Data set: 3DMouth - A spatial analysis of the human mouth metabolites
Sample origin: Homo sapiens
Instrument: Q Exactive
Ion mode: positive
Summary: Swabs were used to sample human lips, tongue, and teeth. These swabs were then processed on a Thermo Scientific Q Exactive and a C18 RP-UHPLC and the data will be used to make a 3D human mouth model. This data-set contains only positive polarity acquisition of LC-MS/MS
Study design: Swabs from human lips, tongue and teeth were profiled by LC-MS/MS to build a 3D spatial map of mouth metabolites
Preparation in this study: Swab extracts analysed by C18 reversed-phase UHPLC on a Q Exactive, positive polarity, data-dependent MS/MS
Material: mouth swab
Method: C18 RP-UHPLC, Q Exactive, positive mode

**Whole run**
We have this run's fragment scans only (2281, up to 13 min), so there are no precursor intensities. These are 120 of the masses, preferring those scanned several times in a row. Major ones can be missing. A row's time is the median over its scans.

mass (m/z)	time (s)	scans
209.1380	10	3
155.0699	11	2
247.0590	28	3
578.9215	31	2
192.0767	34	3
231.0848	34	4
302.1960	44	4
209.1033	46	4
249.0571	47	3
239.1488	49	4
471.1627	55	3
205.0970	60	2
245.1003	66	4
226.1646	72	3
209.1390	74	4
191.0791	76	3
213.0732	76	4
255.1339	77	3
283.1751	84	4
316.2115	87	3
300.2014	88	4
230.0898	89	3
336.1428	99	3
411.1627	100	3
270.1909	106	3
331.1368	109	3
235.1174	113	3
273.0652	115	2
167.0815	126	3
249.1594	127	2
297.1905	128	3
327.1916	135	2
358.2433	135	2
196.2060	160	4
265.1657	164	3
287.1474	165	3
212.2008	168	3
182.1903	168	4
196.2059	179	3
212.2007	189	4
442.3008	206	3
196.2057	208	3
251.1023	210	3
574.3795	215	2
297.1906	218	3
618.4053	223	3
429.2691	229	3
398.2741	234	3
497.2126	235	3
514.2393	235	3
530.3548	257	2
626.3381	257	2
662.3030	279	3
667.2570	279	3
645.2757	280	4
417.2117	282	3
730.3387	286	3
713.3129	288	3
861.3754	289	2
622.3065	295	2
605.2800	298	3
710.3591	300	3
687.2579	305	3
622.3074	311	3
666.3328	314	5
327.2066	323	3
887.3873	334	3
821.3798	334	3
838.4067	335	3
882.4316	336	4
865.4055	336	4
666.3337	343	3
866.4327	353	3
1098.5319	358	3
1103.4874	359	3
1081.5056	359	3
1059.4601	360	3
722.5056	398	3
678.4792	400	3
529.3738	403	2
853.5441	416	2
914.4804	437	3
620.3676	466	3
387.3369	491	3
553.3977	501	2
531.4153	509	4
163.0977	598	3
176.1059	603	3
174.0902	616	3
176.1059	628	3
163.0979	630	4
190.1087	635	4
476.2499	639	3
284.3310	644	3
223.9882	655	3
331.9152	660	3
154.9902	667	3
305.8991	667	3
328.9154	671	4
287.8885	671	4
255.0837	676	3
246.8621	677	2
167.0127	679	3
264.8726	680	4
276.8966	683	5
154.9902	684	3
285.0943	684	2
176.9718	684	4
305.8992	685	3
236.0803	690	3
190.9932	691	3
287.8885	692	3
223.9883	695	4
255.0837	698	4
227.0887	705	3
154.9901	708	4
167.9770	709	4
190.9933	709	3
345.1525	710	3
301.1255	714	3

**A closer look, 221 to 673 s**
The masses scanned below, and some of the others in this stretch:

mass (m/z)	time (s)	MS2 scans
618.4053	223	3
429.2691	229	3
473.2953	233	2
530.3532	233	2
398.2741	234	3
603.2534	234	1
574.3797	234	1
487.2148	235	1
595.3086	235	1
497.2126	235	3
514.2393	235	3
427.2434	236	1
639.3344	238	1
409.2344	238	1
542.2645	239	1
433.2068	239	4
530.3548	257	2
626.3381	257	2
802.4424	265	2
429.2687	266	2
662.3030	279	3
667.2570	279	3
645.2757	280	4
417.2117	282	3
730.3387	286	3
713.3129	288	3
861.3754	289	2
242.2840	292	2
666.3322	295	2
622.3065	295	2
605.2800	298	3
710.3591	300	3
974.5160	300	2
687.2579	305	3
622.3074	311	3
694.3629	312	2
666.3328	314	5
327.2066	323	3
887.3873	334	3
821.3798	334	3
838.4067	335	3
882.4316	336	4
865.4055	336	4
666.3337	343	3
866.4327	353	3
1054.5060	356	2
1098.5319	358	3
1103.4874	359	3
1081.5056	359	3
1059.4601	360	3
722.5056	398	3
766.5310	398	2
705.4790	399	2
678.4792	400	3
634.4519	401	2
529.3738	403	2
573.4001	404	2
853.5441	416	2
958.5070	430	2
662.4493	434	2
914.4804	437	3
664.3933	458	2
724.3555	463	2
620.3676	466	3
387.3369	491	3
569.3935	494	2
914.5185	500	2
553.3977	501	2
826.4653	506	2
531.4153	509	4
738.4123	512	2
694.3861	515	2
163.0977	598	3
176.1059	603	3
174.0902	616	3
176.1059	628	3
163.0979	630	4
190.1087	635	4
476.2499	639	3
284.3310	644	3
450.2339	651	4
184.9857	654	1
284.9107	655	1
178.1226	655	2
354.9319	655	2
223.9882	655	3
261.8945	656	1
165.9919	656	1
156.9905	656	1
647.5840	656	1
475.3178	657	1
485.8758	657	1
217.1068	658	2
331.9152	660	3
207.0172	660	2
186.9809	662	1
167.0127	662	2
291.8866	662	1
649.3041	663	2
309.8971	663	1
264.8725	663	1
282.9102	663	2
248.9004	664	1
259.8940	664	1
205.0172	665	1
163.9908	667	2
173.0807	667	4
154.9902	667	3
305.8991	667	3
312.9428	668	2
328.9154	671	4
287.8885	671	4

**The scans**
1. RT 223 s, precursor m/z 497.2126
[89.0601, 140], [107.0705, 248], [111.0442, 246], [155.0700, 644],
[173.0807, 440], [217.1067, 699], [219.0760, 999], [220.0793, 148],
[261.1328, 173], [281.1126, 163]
Probably not a sample metabolite as such: magnesium adduct ion, MgC17H37N4O9S+.

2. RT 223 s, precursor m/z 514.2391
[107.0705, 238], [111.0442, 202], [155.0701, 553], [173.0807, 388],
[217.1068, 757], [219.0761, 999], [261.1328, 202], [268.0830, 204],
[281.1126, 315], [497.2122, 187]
Best ion formula, uncertain: C23H36N3O10+.
Peak formulas, by exact mass: m/z 497.2122 C23H33N2O10+ loss of NH3 | m/z 281.1126 C13H17N2O5+ | m/z 268.0830 C12H14NO6+ | m/z 261.1328 C12H21O6+ | m/z 219.0761 C11H11N2O3+ | m/z 217.1068 C10H17O5+ | m/z 173.0807 C8H13O4+ | m/z 111.0442 C6H7O2+ | m/z 107.0705 C4H11O3+

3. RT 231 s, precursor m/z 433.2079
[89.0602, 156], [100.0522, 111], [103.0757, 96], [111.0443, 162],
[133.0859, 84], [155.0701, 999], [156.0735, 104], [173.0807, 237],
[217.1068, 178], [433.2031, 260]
Tentatively 1,4,7,14,17,20-hexaoxacyclohexacosane-8,13,21,26-tetrone, O=C1CCCCC(=O)OCCOCCOC(=O)CCCCC(=O)OCCOCCO1 (C20H32O10, [M+H]+). Likely class: Carboxylic acids and derivatives.
Ranked candidates for C20H32O10 [M+H]+: 1,4,7,14,17,20-hexaoxacyclohexacosane-8,13,21,26-tetrone, O=C1CCCCC(=O)OCCOCCOC(=O)CCCCC(=O)OCCOCCO1 64% | other 36%
Peak formulas, by exact mass: m/z 433.2031 precursor | m/z 217.1068 C10H17O5+ | m/z 173.0807 C8H13O4+ | m/z 111.0443 C6H7O2+ | m/z 103.0757 C5H11O2+ | m/z 89.0602 C4H9O2+

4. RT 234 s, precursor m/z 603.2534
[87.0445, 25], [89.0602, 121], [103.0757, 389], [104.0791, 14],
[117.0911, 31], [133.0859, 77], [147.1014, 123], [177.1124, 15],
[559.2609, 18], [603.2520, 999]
Low-mass fragments fit 89.0602 C4H9O2+, 87.0445 C4H7O2+. Formula candidates: C24H43O17+, score 0.10.

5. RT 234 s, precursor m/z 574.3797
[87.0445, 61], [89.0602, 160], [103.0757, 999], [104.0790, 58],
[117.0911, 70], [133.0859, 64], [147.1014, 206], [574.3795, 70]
Tentatively C=CCOCCOCCOCCOCCOCCOCCOCCOCCOCCOCCOCCOC (C26H52O12, [M+NH4]+).
Ranked candidates for C26H52O12 [M+NH4]+: C=CCOCCOCCOCCOCCOCCOCCOCCOCCOCCOCCOCCOC 50% | COCCOCCOCCOCCOCCOCCOCCOCCOCCOCCOC1CCCCO1 6% | COCCOCCOCCOCCOCCOCCOCCOCCOCCOCCC(=O)OC(C)(C)C 5% | other 39%
Peak formulas, by exact mass: m/z 574.3795 precursor | m/z 147.1014 C7H15O3+ | m/z 117.0911 C6H13O2+ | m/z 103.0757 C5H11O2+ | m/z 89.0602 C4H9O2+ | m/z 87.0445 C4H7O2+

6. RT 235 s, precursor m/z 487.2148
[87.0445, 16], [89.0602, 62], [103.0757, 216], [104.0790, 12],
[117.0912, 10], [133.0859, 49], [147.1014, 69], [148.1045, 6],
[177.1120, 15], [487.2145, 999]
Ion C21H36NaO11+, likely [M+Na]+ of C21H36O11; structure open. This ion alone may not settle the call.
Peak formulas, by exact mass: m/z 487.2145 precursor | m/z 177.1120 C8H17O4+ | m/z 147.1014 C7H15O3+ | m/z 117.0912 C6H13O2+ | m/z 103.0757 C5H11O2+ | m/z 89.0602 C4H9O2+ | m/z 87.0445 C4H7O2+

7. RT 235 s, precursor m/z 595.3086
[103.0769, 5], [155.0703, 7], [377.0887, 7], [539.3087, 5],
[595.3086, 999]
Appears at about the same time as scan 5, and the two masses fit one molecule, C26H52O12, as [M+NH4]+ there and [M+K]+ here. That would make the ion C26H52KO12+.

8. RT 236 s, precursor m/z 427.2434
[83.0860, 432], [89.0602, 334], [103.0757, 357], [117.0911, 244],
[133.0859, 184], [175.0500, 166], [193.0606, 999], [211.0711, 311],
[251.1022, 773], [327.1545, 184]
Best ion formula, uncertain: C21H35N2O7+.
Peak formulas, by exact mass: m/z 327.1545 C15H23N2O6+ | m/z 251.1022 C12H15N2O4+ | m/z 211.0711 C9H11N2O4+ | m/z 193.0606 C9H9N2O3+ | m/z 175.0500 C9H7N2O2+ | m/z 117.0911 C6H13O2+ | m/z 103.0757 C5H11O2+ | m/z 89.0602 C4H9O2+ | m/z 83.0860 C6H11+

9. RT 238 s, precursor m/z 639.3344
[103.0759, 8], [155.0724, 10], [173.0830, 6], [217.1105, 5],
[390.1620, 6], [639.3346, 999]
Composition C28H56KO13+; not identified further. This ion alone may not settle the call.

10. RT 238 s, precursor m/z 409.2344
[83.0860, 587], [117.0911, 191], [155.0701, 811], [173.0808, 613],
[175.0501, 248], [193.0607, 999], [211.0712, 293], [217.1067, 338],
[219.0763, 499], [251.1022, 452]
Best ion formula, uncertain: C21H33N2O6+.
Peak formulas, by exact mass: m/z 251.1022 C12H15N2O4+ | m/z 219.0763 C11H11N2O3+ | m/z 217.1067 C10H17O5+ | m/z 211.0712 C9H11N2O4+ | m/z 193.0607 C9H9N2O3+ | m/z 175.0501 C9H7N2O2+ | m/z 173.0808 C8H13O4+ | m/z 117.0911 C6H13O2+ | m/z 83.0860 C6H11+

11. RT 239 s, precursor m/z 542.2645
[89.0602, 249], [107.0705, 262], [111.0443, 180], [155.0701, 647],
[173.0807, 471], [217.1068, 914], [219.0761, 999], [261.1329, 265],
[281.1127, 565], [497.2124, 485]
Low-mass fragments fit 107.0705 C4H11O3+, 89.0602 C4H9O2+.

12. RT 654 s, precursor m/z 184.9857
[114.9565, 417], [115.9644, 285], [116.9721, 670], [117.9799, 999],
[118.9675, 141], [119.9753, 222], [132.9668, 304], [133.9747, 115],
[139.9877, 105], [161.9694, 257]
Likely inorganic or metal-containing ion.

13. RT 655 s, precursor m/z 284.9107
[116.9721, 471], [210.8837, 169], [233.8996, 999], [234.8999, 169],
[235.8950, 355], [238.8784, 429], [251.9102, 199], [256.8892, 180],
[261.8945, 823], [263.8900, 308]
Likely inorganic or metal-containing ion.

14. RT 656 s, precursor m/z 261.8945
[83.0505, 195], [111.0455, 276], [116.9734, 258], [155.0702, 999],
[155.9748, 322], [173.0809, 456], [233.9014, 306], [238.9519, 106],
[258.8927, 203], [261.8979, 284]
Likely inorganic or metal-containing ion.

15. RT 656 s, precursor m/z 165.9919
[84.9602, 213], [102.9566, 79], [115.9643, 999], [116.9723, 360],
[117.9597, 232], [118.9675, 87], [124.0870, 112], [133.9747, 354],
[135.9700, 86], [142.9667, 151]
Likely inorganic or metal-containing ion.

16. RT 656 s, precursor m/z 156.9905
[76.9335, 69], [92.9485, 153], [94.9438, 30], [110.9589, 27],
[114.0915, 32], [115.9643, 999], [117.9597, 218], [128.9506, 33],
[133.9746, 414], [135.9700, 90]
Likely inorganic or metal-containing ion.

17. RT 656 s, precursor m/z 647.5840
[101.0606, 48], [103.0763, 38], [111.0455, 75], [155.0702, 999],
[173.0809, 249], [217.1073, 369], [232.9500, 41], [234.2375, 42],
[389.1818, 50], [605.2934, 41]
Formula candidates: C38H79O7+, score 0.63. If right, neutral C38H78O7, [M+H]+. If C38H79O7+: assigned ions: 217.1073 C10H17O5+, 173.0809 C8H13O4+, 111.0455 C6H7O2+, 101.0606 C5H9O2+.

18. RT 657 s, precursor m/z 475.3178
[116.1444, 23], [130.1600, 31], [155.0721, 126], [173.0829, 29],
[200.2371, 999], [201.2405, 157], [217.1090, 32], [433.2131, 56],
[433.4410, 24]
Formula candidates: C27H43N2O5+, score 0.12.

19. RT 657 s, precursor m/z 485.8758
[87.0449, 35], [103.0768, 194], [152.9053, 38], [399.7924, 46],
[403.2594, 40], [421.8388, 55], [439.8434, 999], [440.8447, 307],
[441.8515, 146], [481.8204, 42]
Likely inorganic or metal-containing ion.

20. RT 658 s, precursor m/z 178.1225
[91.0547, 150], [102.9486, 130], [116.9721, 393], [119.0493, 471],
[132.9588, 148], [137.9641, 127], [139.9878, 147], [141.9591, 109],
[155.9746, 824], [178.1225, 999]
Best ion formula, uncertain: C11H16NO+. Much of the strong signal is not assigned to this ion.

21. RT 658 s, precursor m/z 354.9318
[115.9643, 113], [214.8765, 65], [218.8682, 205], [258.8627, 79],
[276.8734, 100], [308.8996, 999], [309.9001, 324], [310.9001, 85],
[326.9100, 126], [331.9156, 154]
Likely inorganic or metal-containing ion.

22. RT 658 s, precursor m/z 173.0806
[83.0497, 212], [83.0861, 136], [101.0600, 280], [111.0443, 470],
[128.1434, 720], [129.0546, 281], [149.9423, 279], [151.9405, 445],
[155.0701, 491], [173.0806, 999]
Composition C8H13O4+; not identified further. This scan alone may not settle the call.

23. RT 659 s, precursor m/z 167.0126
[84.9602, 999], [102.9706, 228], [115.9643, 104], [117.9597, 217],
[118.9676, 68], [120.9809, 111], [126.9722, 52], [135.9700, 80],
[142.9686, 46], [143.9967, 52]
Likely inorganic or metal-containing ion.

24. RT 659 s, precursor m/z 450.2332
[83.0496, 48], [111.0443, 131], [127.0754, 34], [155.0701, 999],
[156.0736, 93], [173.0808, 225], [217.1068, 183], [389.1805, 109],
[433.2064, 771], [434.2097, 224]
Likely 1,4,7,14,17,20-hexaoxacyclohexacosane-8,13,21,26-tetrone, O=C1CCCCC(=O)OCCOCCOC(=O)CCCCC(=O)OCCOCCO1 (C20H32O10, [M+NH4]+). Likely class: Carboxylic acids and derivatives.
Ranked candidates for C20H32O10 [M+NH4]+: 1,4,7,14,17,20-hexaoxacyclohexacosane-8,13,21,26-tetrone, O=C1CCCCC(=O)OCCOCCOC(=O)CCCCC(=O)OCCOCCO1 74% | other 26%
Peak formulas, by exact mass: m/z 433.2064 C20H33O10+ loss of NH3 | m/z 389.1805 C18H29O9+ loss of C2H7NO | m/z 217.1068 C10H17O5+ | m/z 173.0808 C8H13O4+ | m/z 111.0443 C6H7O2+ | m/z 83.0496 C5H7O+

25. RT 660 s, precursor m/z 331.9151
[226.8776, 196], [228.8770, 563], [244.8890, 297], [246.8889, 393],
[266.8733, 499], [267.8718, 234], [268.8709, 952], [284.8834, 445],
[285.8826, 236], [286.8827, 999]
Likely inorganic or metal-containing ion.

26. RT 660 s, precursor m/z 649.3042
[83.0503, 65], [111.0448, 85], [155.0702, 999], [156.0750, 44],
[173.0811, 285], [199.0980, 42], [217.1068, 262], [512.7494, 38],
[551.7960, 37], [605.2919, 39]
Best ion formula, uncertain: C30H49O15+.
Ranked candidates for C30H48O15 [M+H]+: O=C1CCCCC(=O)OCCOCCOC(=O)CCCCC(=O)OCCOCCOC(=O)CCCCC(=O)OCCOCCO1 (in silico) 22% | other 78%
Peak formulas, by exact mass: m/z 217.1068 C10H17O5+ | m/z 199.0980 C10H15O4+ | m/z 173.0811 C8H13O4+ | m/z 111.0448 C6H7O2+ | m/z 83.0503 C5H7O+

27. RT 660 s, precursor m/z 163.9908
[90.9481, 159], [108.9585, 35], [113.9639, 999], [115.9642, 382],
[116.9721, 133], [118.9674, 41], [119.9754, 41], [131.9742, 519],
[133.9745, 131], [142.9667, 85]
Likely inorganic or metal-containing ion.

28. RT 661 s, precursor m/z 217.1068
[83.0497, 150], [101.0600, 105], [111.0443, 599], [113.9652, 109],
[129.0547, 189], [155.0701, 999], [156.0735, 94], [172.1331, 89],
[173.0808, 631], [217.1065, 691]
Tentatively Lactone G (AA-DEG), O=C1CCCCC(=O)OCCOCCO1 (C10H16O5, [M+H]+).
Ranked candidates for C10H16O5 [M+H]+: Lactone G (AA-DEG), O=C1CCCCC(=O)OCCOCCO1 62% | other 38%
Peak formulas, by exact mass: m/z 217.1065 precursor | m/z 173.0808 C8H13O4+ loss of C2H4O | m/z 129.0547 C6H9O3+ loss of C4H8O2 | m/z 111.0443 C6H7O2+ | m/z 101.0600 C5H9O2+ | m/z 83.0497 C5H7O+

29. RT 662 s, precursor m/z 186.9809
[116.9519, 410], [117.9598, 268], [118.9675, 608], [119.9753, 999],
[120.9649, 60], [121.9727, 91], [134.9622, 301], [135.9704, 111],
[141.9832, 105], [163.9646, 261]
Likely inorganic or metal-containing ion.

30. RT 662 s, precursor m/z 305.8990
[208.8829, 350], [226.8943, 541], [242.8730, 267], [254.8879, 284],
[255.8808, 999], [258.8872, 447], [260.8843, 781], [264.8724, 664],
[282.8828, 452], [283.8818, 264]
Likely inorganic or metal-containing ion.

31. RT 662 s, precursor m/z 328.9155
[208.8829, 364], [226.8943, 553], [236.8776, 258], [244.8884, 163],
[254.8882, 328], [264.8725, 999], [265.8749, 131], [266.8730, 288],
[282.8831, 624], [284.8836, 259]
Likely inorganic or metal-containing ion.

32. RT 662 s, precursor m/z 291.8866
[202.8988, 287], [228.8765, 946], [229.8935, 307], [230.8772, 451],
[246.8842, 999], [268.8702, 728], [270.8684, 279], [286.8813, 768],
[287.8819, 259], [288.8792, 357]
Likely inorganic or metal-containing ion.

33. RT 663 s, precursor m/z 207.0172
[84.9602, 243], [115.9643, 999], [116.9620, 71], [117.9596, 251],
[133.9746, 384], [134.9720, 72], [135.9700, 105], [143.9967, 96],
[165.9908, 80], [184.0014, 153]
Likely inorganic or metal-containing ion.

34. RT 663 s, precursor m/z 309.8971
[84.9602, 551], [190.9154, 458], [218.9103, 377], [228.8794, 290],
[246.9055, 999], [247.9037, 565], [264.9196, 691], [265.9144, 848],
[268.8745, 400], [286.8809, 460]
Likely inorganic or metal-containing ion.

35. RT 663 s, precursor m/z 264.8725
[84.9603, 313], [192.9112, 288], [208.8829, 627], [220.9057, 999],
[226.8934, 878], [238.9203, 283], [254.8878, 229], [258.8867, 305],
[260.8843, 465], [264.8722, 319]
Likely inorganic or metal-containing ion.

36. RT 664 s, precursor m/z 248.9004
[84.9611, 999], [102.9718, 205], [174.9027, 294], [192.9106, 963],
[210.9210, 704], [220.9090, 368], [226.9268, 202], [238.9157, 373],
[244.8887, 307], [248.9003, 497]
Likely inorganic or metal-containing ion.

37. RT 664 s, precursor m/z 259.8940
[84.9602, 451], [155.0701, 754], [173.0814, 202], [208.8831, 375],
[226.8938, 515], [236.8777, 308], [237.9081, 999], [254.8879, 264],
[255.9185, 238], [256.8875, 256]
Likely inorganic or metal-containing ion.

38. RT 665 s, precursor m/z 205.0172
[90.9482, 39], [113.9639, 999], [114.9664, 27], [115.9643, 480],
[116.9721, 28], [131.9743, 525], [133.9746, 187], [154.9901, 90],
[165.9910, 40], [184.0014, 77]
Likely inorganic or metal-containing ion.

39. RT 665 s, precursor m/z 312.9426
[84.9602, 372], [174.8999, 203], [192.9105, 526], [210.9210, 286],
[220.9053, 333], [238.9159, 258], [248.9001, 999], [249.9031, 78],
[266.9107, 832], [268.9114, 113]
Likely inorganic or metal-containing ion.

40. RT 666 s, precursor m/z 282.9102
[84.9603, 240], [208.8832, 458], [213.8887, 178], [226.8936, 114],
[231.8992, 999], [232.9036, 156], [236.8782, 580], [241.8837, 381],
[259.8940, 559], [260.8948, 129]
Likely inorganic or metal-containing ion.

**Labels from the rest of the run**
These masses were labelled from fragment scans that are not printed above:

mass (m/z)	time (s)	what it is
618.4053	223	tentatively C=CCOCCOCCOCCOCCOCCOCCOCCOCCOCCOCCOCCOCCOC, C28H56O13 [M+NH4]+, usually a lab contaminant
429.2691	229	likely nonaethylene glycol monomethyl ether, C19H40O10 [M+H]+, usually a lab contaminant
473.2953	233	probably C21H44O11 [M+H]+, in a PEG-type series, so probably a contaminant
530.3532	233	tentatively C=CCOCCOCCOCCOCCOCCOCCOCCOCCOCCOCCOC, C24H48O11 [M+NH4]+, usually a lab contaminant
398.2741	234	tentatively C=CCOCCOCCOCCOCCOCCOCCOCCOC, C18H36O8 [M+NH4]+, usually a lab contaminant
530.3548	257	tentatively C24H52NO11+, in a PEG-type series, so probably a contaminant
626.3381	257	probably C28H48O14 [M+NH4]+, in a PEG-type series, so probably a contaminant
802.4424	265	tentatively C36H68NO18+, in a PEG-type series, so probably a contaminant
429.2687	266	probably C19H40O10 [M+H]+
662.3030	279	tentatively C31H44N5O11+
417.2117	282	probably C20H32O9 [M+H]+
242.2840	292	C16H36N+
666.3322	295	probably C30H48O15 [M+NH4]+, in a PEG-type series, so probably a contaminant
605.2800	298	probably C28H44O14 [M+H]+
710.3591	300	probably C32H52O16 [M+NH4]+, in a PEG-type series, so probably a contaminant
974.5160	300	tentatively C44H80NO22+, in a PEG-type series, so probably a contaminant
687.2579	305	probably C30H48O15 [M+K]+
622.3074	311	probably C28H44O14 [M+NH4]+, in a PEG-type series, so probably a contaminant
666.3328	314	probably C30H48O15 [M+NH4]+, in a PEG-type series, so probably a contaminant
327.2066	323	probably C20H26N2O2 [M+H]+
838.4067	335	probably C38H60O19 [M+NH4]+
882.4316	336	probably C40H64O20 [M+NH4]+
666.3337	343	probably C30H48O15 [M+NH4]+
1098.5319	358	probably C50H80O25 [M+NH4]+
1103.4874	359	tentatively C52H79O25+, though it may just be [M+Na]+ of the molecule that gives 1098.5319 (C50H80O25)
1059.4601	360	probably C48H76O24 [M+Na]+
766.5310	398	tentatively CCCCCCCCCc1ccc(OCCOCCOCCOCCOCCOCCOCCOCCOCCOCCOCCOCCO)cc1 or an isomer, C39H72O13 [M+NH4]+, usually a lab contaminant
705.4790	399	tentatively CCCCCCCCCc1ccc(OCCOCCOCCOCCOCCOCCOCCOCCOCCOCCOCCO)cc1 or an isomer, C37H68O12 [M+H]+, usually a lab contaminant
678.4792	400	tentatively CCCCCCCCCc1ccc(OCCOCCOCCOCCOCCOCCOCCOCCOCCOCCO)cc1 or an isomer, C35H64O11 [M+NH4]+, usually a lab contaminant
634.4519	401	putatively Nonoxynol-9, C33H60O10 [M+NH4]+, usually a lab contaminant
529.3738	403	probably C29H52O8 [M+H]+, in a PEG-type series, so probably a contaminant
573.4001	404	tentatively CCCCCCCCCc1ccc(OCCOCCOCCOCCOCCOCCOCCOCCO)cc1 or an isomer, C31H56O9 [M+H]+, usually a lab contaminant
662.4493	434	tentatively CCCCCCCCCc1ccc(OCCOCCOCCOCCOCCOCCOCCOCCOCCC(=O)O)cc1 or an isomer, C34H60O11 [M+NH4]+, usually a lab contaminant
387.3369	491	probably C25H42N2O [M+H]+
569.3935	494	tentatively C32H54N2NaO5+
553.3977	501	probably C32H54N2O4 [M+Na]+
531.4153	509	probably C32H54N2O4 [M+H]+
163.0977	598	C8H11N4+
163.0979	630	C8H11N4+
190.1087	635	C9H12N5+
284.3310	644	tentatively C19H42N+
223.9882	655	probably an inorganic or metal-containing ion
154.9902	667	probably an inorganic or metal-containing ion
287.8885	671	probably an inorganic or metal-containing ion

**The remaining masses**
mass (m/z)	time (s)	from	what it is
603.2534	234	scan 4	unassigned
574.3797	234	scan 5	tentatively C=CCOCCOCCOCCOCCOCCOCCOCCOCCOCCOCCOCCOC, C26H52O12 [M+NH4]+, usually a lab contaminant
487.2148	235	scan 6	probably C21H36O11 [M+Na]+
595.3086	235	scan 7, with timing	probably [M+K]+ of the molecule that gives 574.3797 (tentatively C=CCOCCOCCOCCOCCOCCOCCOCCOCCOCCOCCOCCOC), usually a lab contaminant
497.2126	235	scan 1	probably a magnesium adduct ion
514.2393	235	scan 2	tentatively C23H36N3O10+
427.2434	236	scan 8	tentatively C21H35N2O7+
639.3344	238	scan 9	probably C28H56KO13+, in a PEG-type series, so probably a contaminant
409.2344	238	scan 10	tentatively C21H33N2O6+
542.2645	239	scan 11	unassigned
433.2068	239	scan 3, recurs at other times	tentatively 1,4,7,14,17,20-hexaoxacyclohexacosane-8,13,21,26-tetrone, C20H32O10 [M+H]+, usually a lab contaminant (perhaps background, or a peak's tail)
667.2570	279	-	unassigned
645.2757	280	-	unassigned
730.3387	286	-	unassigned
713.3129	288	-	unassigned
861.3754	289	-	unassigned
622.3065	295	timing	probably [M+NH4]+ of the molecule that gives 605.2800 (C28H44O14)
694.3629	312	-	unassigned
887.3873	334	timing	probably [M+Na]+ of the molecule that gives 882.4316 (C40H64O20)
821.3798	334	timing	probably [M+H]+ of the molecule that gives 838.4067 (C38H60O19)
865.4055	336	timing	probably [M+H]+ of the molecule that gives 882.4316 (C40H64O20)
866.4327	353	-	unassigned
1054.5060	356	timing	probably [M+NH4]+ of the molecule that gives 1059.4601 (C48H76O24)
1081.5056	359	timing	probably [M+H]+ of the molecule that gives 1098.5319 (C50H80O25)
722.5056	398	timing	probably [M+NH4]+ of the molecule that gives 705.4790 (C37H68O12), usually a lab contaminant
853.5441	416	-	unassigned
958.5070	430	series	probably a PEG-type polymer or detergent, one of a series 44.026 Da apart in neutral mass
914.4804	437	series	probably a PEG-type polymer or detergent, one of a series 44.026 Da apart in neutral mass
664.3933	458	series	probably a PEG-type polymer or detergent, one of a series 44.026 Da apart in neutral mass
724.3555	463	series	probably a PEG-type polymer or detergent, one of a series 44.026 Da apart in neutral mass
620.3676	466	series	probably a PEG-type polymer or detergent, one of a series 44.026 Da apart in neutral mass
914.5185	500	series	probably a PEG-type polymer or detergent, one of a series 44.026 Da apart in neutral mass
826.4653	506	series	probably a PEG-type polymer or detergent, one of a series 44.026 Da apart in neutral mass
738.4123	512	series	probably a PEG-type polymer or detergent, one of a series 44.026 Da apart in neutral mass
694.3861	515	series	probably a PEG-type polymer or detergent, one of a series 44.026 Da apart in neutral mass
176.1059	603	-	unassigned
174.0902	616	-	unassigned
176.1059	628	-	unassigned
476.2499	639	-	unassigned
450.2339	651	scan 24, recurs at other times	likely 1,4,7,14,17,20-hexaoxacyclohexacosane-8,13,21,26-tetrone, C20H32O10 [M+NH4]+, usually a lab contaminant (perhaps background, or a peak's tail)
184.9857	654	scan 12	probably an inorganic or metal-containing ion
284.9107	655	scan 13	probably an inorganic or metal-containing ion
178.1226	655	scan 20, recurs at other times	tentatively C11H16NO+ (the spectrum may be mixed) (perhaps background, or a peak's tail)
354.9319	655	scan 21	probably an inorganic or metal-containing ion
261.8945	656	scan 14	probably an inorganic or metal-containing ion
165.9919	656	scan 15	probably an inorganic or metal-containing ion
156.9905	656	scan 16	probably an inorganic or metal-containing ion
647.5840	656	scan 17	unassigned
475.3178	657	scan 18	unassigned
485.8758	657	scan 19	probably an inorganic or metal-containing ion
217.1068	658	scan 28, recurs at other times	tentatively Lactone G (AA-DEG), C10H16O5 [M+H]+, usually a lab contaminant (perhaps background, or a peak's tail)
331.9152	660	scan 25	probably an inorganic or metal-containing ion
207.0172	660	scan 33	probably an inorganic or metal-containing ion
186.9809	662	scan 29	probably an inorganic or metal-containing ion
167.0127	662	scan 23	probably an inorganic or metal-containing ion
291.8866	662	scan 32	probably an inorganic or metal-containing ion
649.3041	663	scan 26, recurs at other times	tentatively C30H49O15+ (perhaps background, or a peak's tail)
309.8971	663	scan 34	probably an inorganic or metal-containing ion
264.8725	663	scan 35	probably an inorganic or metal-containing ion
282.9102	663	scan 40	probably an inorganic or metal-containing ion
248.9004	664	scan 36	probably an inorganic or metal-containing ion
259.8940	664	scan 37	probably an inorganic or metal-containing ion
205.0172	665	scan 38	probably an inorganic or metal-containing ion
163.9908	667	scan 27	probably an inorganic or metal-containing ion
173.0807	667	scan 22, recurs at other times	probably C8H13O4+ (perhaps background, or a peak's tail)
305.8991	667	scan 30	probably an inorganic or metal-containing ion
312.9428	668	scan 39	probably an inorganic or metal-containing ion
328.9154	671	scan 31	probably an inorganic or metal-containing ion

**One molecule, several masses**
- At 234 s, 2 masses probably come from one molecule, tentatively C=CCOCCOCCOCCOCCOCCOCCOCCOCCOCCOCCOCCOC (C26H52O12), usually a lab contaminant: 574.3797 [M+NH4]+ and 595.3086 [M+K]+.
- At 298 s, 2 masses probably come from one molecule, C28H44O14: 605.2800 [M+H]+ and 622.3065 [M+NH4]+.
- At 335 s, 2 masses probably come from one molecule, C38H60O19: 838.4067 [M+NH4]+ and 821.3798 [M+H]+.
- At 336 s, 3 masses probably come from one molecule, C40H64O20: 882.4316 [M+NH4]+, 865.4055 [M+H]+ and 887.3873 [M+Na]+.
- At 358 s, 2 masses probably come from one molecule, C50H80O25: 1098.5319 [M+NH4]+ and 1081.5056 [M+H]+.
- At 360 s, 2 masses probably come from one molecule, C48H76O24: 1059.4601 [M+Na]+ and 1054.5060 [M+NH4]+.
- At 399 s, 2 masses probably come from one molecule, tentatively CCCCCCCCCc1ccc(OCCOCCOCCOCCOCCOCCOCCOCCOCCOCCOCCO)cc1 or an isomer (C37H68O12), usually a lab contaminant: 705.4790 [M+H]+ and 722.5056 [M+NH4]+.